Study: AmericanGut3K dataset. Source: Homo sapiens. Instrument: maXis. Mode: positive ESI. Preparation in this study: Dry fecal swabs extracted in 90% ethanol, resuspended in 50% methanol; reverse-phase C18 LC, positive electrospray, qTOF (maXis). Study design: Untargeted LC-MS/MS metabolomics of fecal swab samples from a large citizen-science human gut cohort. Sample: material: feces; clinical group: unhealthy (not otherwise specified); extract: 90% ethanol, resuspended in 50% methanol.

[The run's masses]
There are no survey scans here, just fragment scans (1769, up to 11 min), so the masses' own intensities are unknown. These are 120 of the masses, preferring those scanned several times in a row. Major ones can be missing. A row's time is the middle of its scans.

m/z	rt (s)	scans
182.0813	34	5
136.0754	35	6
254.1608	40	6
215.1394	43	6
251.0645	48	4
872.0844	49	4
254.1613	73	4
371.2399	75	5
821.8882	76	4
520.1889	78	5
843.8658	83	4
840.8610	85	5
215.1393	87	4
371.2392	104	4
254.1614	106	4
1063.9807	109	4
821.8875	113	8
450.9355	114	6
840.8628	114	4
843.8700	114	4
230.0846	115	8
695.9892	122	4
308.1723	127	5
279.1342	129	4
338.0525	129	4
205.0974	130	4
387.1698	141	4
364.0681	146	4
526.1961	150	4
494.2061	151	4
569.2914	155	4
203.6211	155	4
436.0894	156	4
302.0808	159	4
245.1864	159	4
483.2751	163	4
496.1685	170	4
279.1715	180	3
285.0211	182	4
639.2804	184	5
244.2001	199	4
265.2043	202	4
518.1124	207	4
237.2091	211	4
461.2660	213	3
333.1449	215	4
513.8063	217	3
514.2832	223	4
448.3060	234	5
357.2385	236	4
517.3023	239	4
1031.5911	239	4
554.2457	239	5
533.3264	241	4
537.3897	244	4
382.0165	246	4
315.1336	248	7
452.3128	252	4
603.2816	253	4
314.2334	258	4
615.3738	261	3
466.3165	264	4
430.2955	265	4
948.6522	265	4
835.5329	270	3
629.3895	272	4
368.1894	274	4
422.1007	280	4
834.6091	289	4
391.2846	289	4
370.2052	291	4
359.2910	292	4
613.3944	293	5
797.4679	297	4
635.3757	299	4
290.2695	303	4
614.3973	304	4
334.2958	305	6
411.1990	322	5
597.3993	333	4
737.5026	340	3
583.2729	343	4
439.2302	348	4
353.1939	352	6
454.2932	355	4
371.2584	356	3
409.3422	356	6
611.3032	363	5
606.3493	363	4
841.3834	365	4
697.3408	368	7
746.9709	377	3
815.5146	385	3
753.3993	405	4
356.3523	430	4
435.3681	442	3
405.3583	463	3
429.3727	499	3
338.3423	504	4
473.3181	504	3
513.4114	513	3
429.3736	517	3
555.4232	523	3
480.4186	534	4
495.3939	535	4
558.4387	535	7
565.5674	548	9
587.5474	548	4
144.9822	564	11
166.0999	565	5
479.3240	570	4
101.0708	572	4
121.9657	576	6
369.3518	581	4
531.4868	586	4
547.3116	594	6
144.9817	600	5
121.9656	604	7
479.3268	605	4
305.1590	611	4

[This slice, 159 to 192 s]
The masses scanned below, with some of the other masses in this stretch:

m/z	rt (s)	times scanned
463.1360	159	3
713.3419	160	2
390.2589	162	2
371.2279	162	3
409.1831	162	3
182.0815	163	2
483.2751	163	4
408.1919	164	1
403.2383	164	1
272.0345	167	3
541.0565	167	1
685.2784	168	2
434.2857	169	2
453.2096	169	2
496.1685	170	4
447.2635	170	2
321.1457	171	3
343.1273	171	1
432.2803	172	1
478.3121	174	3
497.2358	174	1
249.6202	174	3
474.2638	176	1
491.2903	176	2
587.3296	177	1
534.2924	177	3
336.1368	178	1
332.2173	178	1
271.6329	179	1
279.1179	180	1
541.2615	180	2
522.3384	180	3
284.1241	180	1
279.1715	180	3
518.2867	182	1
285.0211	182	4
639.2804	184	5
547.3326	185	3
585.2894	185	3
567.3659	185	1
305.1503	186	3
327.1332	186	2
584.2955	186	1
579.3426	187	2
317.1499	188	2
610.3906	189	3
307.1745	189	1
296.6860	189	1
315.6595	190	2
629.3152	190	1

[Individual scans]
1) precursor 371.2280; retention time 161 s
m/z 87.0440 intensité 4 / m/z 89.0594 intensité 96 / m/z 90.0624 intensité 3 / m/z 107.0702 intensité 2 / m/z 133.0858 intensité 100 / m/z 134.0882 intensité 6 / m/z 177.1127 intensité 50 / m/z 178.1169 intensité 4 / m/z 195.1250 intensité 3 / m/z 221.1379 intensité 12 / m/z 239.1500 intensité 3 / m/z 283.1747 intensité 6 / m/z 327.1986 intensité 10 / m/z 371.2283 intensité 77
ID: Ion formula C16H35O9+; adduct and structure open. Estimated probability 0.99. Class: Organooxygen compounds.
Assigned peaks: 371.2283 precursor; 283.1747 C12H27O7+ (loss of C4H8O2); 221.1379 C10H21O5+; 177.1127 C8H17O4+; 133.0858 C6H13O3+; 89.0594 C4H9O2+

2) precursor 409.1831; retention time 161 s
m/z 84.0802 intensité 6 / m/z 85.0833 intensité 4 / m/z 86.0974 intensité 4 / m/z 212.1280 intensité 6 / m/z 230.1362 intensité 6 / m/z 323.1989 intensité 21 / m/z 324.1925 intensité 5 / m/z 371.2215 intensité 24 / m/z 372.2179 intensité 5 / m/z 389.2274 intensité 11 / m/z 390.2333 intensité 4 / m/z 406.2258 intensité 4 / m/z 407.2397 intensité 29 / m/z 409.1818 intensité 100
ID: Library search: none. No confident formula. Fragments with one fitting formula: 84.0802 C5H10N+. Possible markers: 84.0802 (lysine or pipecolate immonium).

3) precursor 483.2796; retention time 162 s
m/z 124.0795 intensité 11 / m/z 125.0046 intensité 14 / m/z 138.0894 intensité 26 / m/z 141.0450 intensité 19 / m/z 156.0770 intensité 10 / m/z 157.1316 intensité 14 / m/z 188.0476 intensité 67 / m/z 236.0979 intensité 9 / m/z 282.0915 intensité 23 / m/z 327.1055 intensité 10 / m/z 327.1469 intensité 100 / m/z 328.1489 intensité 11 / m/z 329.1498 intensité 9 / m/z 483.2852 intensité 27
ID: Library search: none. No confident formula. Fragments with one fitting formula: 156.0770 C6H10N3O2+, 141.0450 C9H5N2+.

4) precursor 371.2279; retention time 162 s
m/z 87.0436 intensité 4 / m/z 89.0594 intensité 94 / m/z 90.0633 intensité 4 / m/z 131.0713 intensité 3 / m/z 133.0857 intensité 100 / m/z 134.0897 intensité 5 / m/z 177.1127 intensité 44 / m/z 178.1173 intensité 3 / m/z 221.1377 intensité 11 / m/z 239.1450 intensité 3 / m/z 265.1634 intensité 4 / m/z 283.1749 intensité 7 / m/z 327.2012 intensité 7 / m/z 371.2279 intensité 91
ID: Ion formula C16H35O9+; adduct and structure open. Estimated probability 0.99. Class: Organooxygen compounds.
Assigned peaks: 371.2279 precursor; 327.2012 C14H31O8+ (loss of C2H4O); 283.1749 C12H27O7+ (loss of C4H8O2); 221.1377 C10H21O5+; 177.1127 C8H17O4+; 133.0857 C6H13O3+; 89.0594 C4H9O2+

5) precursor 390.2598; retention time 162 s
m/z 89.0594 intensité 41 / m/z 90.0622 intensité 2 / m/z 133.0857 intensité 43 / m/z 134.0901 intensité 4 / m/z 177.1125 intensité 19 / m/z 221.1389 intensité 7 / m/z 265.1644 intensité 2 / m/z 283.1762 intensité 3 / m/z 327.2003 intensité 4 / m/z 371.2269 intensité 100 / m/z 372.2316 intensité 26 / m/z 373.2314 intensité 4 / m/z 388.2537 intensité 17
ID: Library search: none. No confident formula. Fragments with one fitting formula: 133.0857 C6H13O3+, 89.0594 C4H9O2+. Possible markers: 133.0857 (polyethylene glycol unit), 89.0594 (polyethylene glycol unit).

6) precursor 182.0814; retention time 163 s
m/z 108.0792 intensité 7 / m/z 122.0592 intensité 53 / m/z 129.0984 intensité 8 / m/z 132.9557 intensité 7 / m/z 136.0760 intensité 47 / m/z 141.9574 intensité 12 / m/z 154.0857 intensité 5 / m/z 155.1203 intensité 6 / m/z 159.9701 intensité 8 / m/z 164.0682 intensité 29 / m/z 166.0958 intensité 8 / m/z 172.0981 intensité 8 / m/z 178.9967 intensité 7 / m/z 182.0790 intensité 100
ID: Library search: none. No confident formula. Precursor loses CH2O2 to 136.0760, C2H4O2 to 122.0592. Fragments with one fitting formula: 136.0760 C8H10NO+. Possible markers: 136.0760 (tyrosine immonium).

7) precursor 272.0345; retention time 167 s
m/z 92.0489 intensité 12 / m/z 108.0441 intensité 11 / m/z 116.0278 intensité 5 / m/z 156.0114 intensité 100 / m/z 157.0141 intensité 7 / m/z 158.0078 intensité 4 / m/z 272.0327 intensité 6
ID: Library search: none. No confident formula. Fragments with one fitting formula: 108.0441 C6H6NO+, 92.0489 C6H6N+.

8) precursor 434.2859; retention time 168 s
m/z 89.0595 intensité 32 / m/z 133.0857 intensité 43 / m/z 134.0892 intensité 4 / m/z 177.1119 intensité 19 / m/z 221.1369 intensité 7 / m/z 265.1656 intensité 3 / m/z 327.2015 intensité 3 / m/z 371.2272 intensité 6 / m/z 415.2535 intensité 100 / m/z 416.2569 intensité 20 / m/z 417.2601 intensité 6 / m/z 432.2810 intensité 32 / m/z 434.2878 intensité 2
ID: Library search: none. No confident formula. Fragments with one fitting formula: 133.0857 C6H13O3+, 89.0595 C4H9O2+. Possible markers: 133.0857 (polyethylene glycol unit), 89.0595 (polyethylene glycol unit).

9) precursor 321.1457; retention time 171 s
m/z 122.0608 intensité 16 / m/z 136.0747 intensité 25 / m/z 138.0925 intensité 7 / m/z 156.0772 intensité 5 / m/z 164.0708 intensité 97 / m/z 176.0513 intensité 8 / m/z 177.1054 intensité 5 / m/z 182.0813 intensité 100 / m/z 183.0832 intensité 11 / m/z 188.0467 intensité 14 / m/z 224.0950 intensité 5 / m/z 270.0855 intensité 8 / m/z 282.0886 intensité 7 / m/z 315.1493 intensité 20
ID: Best ion formula, uncertain: C16H21N2O5+. May be an in-source fragment. Estimated probability 0.62.
Assigned peaks: 188.0467 C11H8O3+•; 182.0813 C9H12NO3+; 164.0708 C9H10NO2+; 136.0747 C8H10NO+; 122.0608 C7H8NO+

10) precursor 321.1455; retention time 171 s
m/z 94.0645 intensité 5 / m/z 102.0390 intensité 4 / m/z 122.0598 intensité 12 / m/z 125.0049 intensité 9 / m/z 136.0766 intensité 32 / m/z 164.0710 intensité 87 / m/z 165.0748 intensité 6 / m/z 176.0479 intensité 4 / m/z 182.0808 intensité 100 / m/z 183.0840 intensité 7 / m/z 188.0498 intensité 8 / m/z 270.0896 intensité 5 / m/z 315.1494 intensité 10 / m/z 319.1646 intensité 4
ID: Ion formula C16H21N2O5+; adduct and structure open. Estimated probability 0.98.
Assigned peaks: 182.0808 C9H12NO3+; 164.0710 C9H10NO2+; 136.0766 C8H10NO+; 122.0598 C7H8NO+; 94.0645 C6H8N+

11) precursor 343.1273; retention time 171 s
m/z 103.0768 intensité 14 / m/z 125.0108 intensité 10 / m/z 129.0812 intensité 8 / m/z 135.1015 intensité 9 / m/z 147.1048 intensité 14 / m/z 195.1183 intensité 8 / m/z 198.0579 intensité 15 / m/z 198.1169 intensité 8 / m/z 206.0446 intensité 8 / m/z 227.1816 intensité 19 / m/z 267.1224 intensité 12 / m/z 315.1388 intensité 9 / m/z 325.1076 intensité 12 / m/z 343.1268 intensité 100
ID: Ion formula C16H20N2NaO5+; adduct and structure open. Another ion of the same compound would help confirm this.

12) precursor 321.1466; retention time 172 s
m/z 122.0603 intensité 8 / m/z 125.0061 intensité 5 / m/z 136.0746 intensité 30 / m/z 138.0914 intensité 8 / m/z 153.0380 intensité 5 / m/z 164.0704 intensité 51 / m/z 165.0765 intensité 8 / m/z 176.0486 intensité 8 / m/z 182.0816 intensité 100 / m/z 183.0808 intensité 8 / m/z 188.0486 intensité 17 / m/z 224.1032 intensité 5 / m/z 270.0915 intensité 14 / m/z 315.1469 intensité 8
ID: Best ion formula, uncertain: C13H25N2O5S+. May be an in-source fragment. Estimated probability 0.51.
Assigned peaks: 270.0915 C13H18O4S+•; 182.0816 C9H12NO3+; 164.0704 C9H10NO2+; 138.0914 C8H12NO+; 125.0061 C6H5OS+; 122.0603 C7H8NO+

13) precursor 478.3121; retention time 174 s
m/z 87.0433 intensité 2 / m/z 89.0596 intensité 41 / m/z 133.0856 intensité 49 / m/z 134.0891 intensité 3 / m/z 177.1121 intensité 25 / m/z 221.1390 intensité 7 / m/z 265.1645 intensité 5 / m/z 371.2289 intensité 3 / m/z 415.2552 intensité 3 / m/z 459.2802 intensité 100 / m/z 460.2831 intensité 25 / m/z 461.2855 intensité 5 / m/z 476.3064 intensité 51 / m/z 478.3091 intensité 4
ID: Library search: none. No confident formula. Fragments with one fitting formula: 133.0856 C6H13O3+, 89.0596 C4H9O2+. Possible markers: 133.0856 (polyethylene glycol unit), 89.0596 (polyethylene glycol unit).

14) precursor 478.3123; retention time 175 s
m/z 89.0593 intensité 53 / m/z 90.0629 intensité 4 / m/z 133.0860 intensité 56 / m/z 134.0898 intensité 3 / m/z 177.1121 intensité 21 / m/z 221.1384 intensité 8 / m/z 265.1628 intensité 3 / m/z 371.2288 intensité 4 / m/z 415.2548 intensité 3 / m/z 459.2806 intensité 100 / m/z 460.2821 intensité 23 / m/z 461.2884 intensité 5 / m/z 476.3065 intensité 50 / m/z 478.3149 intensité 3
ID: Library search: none. No confident formula. Fragments with one fitting formula: 133.0860 C6H13O3+, 89.0593 C4H9O2+. Possible markers: 133.0860 (polyethylene glycol unit), 89.0593 (polyethylene glycol unit).

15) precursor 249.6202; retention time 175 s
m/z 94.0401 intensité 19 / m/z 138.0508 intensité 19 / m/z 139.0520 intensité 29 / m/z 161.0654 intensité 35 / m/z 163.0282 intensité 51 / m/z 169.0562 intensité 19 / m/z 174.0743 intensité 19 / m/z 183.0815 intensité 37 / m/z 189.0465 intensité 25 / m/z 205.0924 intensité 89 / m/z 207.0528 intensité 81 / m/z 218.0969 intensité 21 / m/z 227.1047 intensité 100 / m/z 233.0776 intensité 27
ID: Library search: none. No confident formula.

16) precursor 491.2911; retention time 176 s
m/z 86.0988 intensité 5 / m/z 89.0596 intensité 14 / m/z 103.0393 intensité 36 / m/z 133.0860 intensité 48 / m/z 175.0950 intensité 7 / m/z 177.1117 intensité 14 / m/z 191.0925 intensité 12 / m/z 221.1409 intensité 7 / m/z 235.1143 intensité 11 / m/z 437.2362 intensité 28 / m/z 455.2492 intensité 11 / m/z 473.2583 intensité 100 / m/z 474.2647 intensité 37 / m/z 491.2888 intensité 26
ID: Best ion formula, uncertain: C28H44O5P+. This spectrum alone may not be enough to confirm it.

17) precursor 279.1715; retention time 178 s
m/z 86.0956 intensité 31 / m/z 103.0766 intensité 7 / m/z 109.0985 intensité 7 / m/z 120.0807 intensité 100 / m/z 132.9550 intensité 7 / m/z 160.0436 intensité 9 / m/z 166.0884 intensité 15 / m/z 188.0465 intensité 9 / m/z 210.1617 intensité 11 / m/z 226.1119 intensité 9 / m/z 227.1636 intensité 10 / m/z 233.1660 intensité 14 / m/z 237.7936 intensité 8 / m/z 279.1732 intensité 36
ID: Best ion formula, uncertain: C15H23N2O3+. A better scan would help confirm this. Estimated probability 0.71.
Assigned peaks: 279.1732 precursor; 120.0807 C8H10N+; 86.0956 C5H12N+

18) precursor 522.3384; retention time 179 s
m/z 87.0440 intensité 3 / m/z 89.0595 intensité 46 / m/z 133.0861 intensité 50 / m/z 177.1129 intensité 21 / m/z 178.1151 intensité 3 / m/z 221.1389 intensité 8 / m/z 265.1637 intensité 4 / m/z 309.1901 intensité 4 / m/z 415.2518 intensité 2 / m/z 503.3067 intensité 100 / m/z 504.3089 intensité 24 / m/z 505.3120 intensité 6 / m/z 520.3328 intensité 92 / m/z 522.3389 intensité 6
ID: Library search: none. No confident formula. Fragments with one fitting formula: 133.0861 C6H13O3+, 89.0595 C4H9O2+. Possible markers: 133.0861 (polyethylene glycol unit), 89.0595 (polyethylene glycol unit).

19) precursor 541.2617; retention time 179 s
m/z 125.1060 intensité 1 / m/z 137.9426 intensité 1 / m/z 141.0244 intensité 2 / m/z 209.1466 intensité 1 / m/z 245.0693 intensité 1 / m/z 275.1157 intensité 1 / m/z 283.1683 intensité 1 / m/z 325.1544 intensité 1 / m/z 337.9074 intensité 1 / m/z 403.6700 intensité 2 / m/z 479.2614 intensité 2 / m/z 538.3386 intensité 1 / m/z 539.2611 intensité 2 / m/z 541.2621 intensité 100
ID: Best ion formula, uncertain: C22H46KO12+. A better scan would help confirm this.

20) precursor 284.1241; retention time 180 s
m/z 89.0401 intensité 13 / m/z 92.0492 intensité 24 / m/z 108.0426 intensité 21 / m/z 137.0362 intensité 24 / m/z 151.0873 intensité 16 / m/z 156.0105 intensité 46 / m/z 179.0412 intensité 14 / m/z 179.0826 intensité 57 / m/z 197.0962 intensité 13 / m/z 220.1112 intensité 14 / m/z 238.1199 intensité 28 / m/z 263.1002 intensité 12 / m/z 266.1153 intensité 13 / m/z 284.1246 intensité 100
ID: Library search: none. No confident formula. Fragments with one fitting formula: 92.0492 C6H6N+.

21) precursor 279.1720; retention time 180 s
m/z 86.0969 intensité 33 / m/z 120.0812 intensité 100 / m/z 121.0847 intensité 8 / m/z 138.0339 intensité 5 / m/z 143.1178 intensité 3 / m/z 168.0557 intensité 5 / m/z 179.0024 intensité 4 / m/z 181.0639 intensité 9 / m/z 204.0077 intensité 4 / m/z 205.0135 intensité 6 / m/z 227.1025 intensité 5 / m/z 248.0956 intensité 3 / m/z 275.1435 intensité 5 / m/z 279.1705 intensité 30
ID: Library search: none. No confident formula. Fragments with one fitting formula: 120.0812 C8H10N+, 86.0969 C5H12N+. Possible markers: 120.0812 (phenylalanine immonium), 86.0969 (leucine or isoleucine immonium).

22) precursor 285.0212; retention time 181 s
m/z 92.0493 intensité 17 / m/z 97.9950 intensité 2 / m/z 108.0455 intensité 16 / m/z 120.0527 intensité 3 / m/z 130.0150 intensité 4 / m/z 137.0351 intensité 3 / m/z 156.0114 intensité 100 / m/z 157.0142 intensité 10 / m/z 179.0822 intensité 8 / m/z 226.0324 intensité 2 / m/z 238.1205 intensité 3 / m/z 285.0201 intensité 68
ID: Likely Sulfachloropyridazine, Nc1ccc(S(=O)(=O)Nc2ccc(Cl)nn2)cc1 (C10H9ClN4O2S, [M+H]+). Estimated probability 0.87. Class: Benzene and substituted derivatives.
Candidates for C10H9ClN4O2S [M+H]+, with the chance of each: Sulfachloropyridazine, Nc1ccc(S(=O)(=O)Nc2ccc(Cl)nn2)cc1 87%; Sulfaclozine, Nc1ccc(S(=O)(=O)Nc2cncc(Cl)n2)cc1 4%; not listed 9%
Assigned peaks: 285.0201 precursor; 156.0114 C6H6NO2S+; 92.0493 C6H6N+

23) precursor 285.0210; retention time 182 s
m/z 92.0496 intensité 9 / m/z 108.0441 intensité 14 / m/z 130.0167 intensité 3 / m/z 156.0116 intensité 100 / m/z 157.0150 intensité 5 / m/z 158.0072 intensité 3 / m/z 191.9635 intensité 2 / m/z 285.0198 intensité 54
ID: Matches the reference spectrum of Sulfachloropyridazine. Formula C10H9ClN4O2S, ion [M+H]+, structure Nc1ccc(S(=O)(=O)Nc2ccc(Cl)nn2)cc1. Alternative with the same formula: Sulfaclozine (Nc1ccc(S(=O)(=O)Nc2cncc(Cl)n2)cc1).
Assigned peaks: 285.0198 precursor; 156.0116 C6H6NO2S+; 130.0167 C4H5ClN3+; 108.0441 C6H6NO+; 92.0496 C6H6N+

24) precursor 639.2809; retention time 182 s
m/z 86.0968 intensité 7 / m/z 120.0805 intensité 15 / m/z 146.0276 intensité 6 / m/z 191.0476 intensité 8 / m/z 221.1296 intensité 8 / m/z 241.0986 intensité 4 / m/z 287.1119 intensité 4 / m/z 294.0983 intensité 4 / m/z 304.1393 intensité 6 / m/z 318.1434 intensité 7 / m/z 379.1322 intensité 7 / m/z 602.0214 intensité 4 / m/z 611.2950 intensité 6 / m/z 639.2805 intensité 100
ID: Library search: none. No confident formula. Fragments with one fitting formula: 120.0805 C8H10N+, 86.0968 C5H12N+. Possible markers: 120.0805 (phenylalanine immonium), 86.0968 (leucine or isoleucine immonium).

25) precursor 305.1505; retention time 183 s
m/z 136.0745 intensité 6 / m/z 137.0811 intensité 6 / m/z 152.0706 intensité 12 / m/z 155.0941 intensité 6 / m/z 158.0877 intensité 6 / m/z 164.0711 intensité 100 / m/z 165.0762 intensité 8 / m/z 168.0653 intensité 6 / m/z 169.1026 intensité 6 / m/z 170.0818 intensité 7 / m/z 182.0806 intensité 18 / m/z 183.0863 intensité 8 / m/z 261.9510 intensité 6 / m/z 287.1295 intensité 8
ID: Best ion formula, uncertain: C16H21N2O4+. Estimated probability 0.68.
Assigned peaks: 182.0806 C9H12NO3+; 170.0818 C8H12NO3+; 168.0653 C8H10NO3+; 164.0711 C9H10NO2+; 152.0706 C8H10NO2+; 137.0811 C5H13O4+

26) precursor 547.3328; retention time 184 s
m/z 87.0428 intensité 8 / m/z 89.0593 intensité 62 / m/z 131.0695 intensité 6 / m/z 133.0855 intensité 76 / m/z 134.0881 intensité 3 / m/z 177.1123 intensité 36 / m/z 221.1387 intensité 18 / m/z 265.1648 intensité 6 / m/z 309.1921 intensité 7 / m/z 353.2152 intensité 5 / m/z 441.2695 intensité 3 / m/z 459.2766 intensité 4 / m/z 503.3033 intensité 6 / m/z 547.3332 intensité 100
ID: Likely dodecaethylene glycol, OCCOCCOCCOCCOCCOCCOCCOCCOCCOCCOCCOCCO (C24H50O13, [M+H]+). Estimated probability 0.71. Class: Organooxygen compounds.
Candidates for C24H50O13 [M+H]+, with the chance of each: dodecaethylene glycol, OCCOCCOCCOCCOCCOCCOCCOCCOCCOCCOCCOCCO 71%; not listed 29%
Assigned peaks: 547.3332 precursor; 441.2695 C20H41O10+; 265.1648 C12H25O6+; 221.1387 C10H21O5+; 177.1123 C8H17O4+; 133.0855 C6H13O3+; 131.0695 C6H11O3+; 89.0593 C4H9O2+

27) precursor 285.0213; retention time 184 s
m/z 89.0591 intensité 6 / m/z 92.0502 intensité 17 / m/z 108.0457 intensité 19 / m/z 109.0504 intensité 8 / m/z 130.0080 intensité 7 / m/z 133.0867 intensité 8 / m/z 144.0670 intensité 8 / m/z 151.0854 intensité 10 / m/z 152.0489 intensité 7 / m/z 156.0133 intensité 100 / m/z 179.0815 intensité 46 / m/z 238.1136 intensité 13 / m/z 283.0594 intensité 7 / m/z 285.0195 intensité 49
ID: Best ion formula, uncertain: C10H10ClN4O2S+.

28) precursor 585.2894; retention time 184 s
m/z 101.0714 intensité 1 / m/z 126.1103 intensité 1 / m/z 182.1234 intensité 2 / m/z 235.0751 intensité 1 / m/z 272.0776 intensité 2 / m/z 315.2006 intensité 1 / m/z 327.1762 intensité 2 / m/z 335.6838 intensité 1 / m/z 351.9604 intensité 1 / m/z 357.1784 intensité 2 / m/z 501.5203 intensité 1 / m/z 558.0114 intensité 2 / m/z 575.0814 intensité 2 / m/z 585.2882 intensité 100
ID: Appears at about the same time as scan 26, and together they fit one molecule, C24H50O13, as [M+H]+ there and [M+K]+ here. The ion is then C24H50KO13+.

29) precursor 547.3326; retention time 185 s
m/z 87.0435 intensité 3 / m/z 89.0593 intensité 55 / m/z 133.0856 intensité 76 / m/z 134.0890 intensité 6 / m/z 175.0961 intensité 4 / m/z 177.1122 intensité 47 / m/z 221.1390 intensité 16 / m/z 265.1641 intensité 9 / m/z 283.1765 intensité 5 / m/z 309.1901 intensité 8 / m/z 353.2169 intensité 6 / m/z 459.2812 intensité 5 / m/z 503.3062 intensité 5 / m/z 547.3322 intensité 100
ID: Ion formula C24H51O13+; adduct and structure open. Estimated probability 0.99. Class: Organooxygen compounds.
Assigned peaks: 547.3322 precursor; 503.3062 C22H47O12+ (loss of C2H4O); 459.2812 C20H43O11+ (loss of C4H8O2); 353.2169 C16H33O8+; 309.1901 C14H29O7+; 265.1641 C12H25O6+; 221.1390 C10H21O5+; 177.1122 C8H17O4+; 175.0961 C8H15O4+; 133.0856 C6H13O3+; 89.0593 C4H9O2+; 87.0435 C4H7O2+

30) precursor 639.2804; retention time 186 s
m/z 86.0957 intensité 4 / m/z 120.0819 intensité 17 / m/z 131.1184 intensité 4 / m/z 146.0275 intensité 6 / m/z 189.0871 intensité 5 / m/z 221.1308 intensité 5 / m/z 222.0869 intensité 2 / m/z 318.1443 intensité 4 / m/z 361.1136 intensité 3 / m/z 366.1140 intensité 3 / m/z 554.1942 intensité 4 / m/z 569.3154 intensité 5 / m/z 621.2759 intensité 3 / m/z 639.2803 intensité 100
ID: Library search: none. No confident formula. Fragments with one fitting formula: 131.1184 C6H15N2O+.

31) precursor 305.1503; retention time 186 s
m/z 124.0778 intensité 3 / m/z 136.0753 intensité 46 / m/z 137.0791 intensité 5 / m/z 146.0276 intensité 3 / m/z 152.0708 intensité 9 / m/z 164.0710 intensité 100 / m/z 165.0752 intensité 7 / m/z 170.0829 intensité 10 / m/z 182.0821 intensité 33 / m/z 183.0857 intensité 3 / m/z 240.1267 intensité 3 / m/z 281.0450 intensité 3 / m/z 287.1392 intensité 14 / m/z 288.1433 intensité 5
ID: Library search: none. No confident formula. Precursor loses H2O to 287.1392. Fragments with one fitting formula: 152.0708 C8H10NO2+, 136.0753 C8H10NO+. Possible markers: 136.0753 (tyrosine immonium).

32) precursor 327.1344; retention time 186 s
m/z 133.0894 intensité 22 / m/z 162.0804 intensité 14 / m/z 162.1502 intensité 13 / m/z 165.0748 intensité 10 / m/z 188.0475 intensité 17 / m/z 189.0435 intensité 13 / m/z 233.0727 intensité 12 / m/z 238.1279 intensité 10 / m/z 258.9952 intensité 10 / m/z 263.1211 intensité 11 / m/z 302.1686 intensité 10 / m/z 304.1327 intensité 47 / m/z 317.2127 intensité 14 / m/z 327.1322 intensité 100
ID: Best ion formula, uncertain: C18H19N2O4+. A better scan would help confirm this.

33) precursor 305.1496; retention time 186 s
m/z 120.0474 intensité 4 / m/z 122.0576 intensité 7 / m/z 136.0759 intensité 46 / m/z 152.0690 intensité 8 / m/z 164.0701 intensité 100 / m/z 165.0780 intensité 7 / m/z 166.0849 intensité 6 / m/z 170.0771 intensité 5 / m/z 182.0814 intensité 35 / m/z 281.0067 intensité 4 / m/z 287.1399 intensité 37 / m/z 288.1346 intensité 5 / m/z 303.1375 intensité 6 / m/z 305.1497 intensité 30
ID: Ion formula C16H21N2O4+; adduct and structure open. Estimated probability 1.00. Class: Pyridines and derivatives.
Assigned peaks: 305.1497 precursor; 287.1399 C16H19N2O3+ (loss of H2O); 182.0814 C9H12NO3+; 164.0701 C9H10NO2+; 136.0759 C8H10NO+

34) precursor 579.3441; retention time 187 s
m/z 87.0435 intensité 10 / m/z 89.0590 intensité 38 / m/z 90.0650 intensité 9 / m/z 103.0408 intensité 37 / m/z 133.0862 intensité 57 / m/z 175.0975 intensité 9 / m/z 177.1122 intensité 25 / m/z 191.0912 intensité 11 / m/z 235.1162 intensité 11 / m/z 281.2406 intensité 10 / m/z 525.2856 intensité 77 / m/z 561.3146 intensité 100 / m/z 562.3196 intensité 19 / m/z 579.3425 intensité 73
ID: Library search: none. No confident formula. Fragments with one fitting formula: 133.0862 C6H13O3+, 87.0435 C4H7O2+. Possible markers: 133.0862 (polyethylene glycol unit).

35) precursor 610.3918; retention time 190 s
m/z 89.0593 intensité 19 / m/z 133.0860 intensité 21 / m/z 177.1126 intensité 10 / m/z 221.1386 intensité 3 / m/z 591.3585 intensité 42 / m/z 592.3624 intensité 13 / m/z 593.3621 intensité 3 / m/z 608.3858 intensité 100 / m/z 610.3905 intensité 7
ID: Likely HO-PEG13-OH, OCCOCCOCCOCCOCCOCCOCCOCCOCCOCCOCCOCCOCCO (C26H54O14, [M+NH4]+). What was isolated is the M+2 isotope of that ion. Estimated probability 0.84.

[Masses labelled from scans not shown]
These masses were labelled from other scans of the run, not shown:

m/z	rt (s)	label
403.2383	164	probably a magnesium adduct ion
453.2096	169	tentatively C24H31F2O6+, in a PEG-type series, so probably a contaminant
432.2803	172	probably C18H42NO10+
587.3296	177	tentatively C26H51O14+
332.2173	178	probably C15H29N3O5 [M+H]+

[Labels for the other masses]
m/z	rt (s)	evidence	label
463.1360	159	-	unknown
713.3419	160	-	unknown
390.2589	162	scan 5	unknown
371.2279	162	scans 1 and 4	C16H35O9+
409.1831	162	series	probably a PEG-type polymer or detergent, in a series 44.026 Da apart in neutral mass
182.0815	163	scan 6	unknown
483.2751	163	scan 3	unknown
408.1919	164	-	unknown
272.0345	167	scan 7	unknown
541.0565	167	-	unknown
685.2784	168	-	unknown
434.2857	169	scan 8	unknown
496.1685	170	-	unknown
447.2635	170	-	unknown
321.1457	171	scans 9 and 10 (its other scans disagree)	tentatively C16H21N2O5+
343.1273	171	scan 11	probably C16H20N2NaO5+
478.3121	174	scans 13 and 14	unknown
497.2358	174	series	probably a PEG-type polymer or detergent, in a series 44.026 Da apart in neutral mass
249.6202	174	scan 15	unknown
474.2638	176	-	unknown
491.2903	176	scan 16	tentatively C28H44O5P+
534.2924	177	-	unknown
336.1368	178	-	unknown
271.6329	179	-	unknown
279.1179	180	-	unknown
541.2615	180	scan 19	tentatively C22H46KO12+, in a PEG-type series, so probably a contaminant
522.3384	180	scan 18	unknown
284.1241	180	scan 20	unknown
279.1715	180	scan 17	tentatively C15H23N2O3+
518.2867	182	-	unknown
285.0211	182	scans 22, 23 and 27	likely Sulfachloropyridazine, C10H9ClN4O2S [M+H]+, often an added standard
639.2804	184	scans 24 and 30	unknown
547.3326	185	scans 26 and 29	likely dodecaethylene glycol, C24H50O13 [M+H]+, usually a lab contaminant
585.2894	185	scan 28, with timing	probably [M+K]+ of the molecule that gives 547.3326 (likely dodecaethylene glycol), usually a lab contaminant
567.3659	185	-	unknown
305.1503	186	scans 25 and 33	tentatively C16H21N2O4+
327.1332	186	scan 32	tentatively C18H19N2O4+
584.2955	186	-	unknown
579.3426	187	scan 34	unknown
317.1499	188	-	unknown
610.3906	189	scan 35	perhaps an isotope peak of C26H58NO14+
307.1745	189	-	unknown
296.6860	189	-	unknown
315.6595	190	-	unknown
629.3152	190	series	probably a PEG-type polymer or detergent, in a series 44.026 Da apart in neutral mass

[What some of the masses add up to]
- At 185 s, 2 masses probably come from one molecule, likely dodecaethylene glycol (C24H50O13), usually a lab contaminant: 547.3326 [M+H]+ and 585.2894 [M+K]+.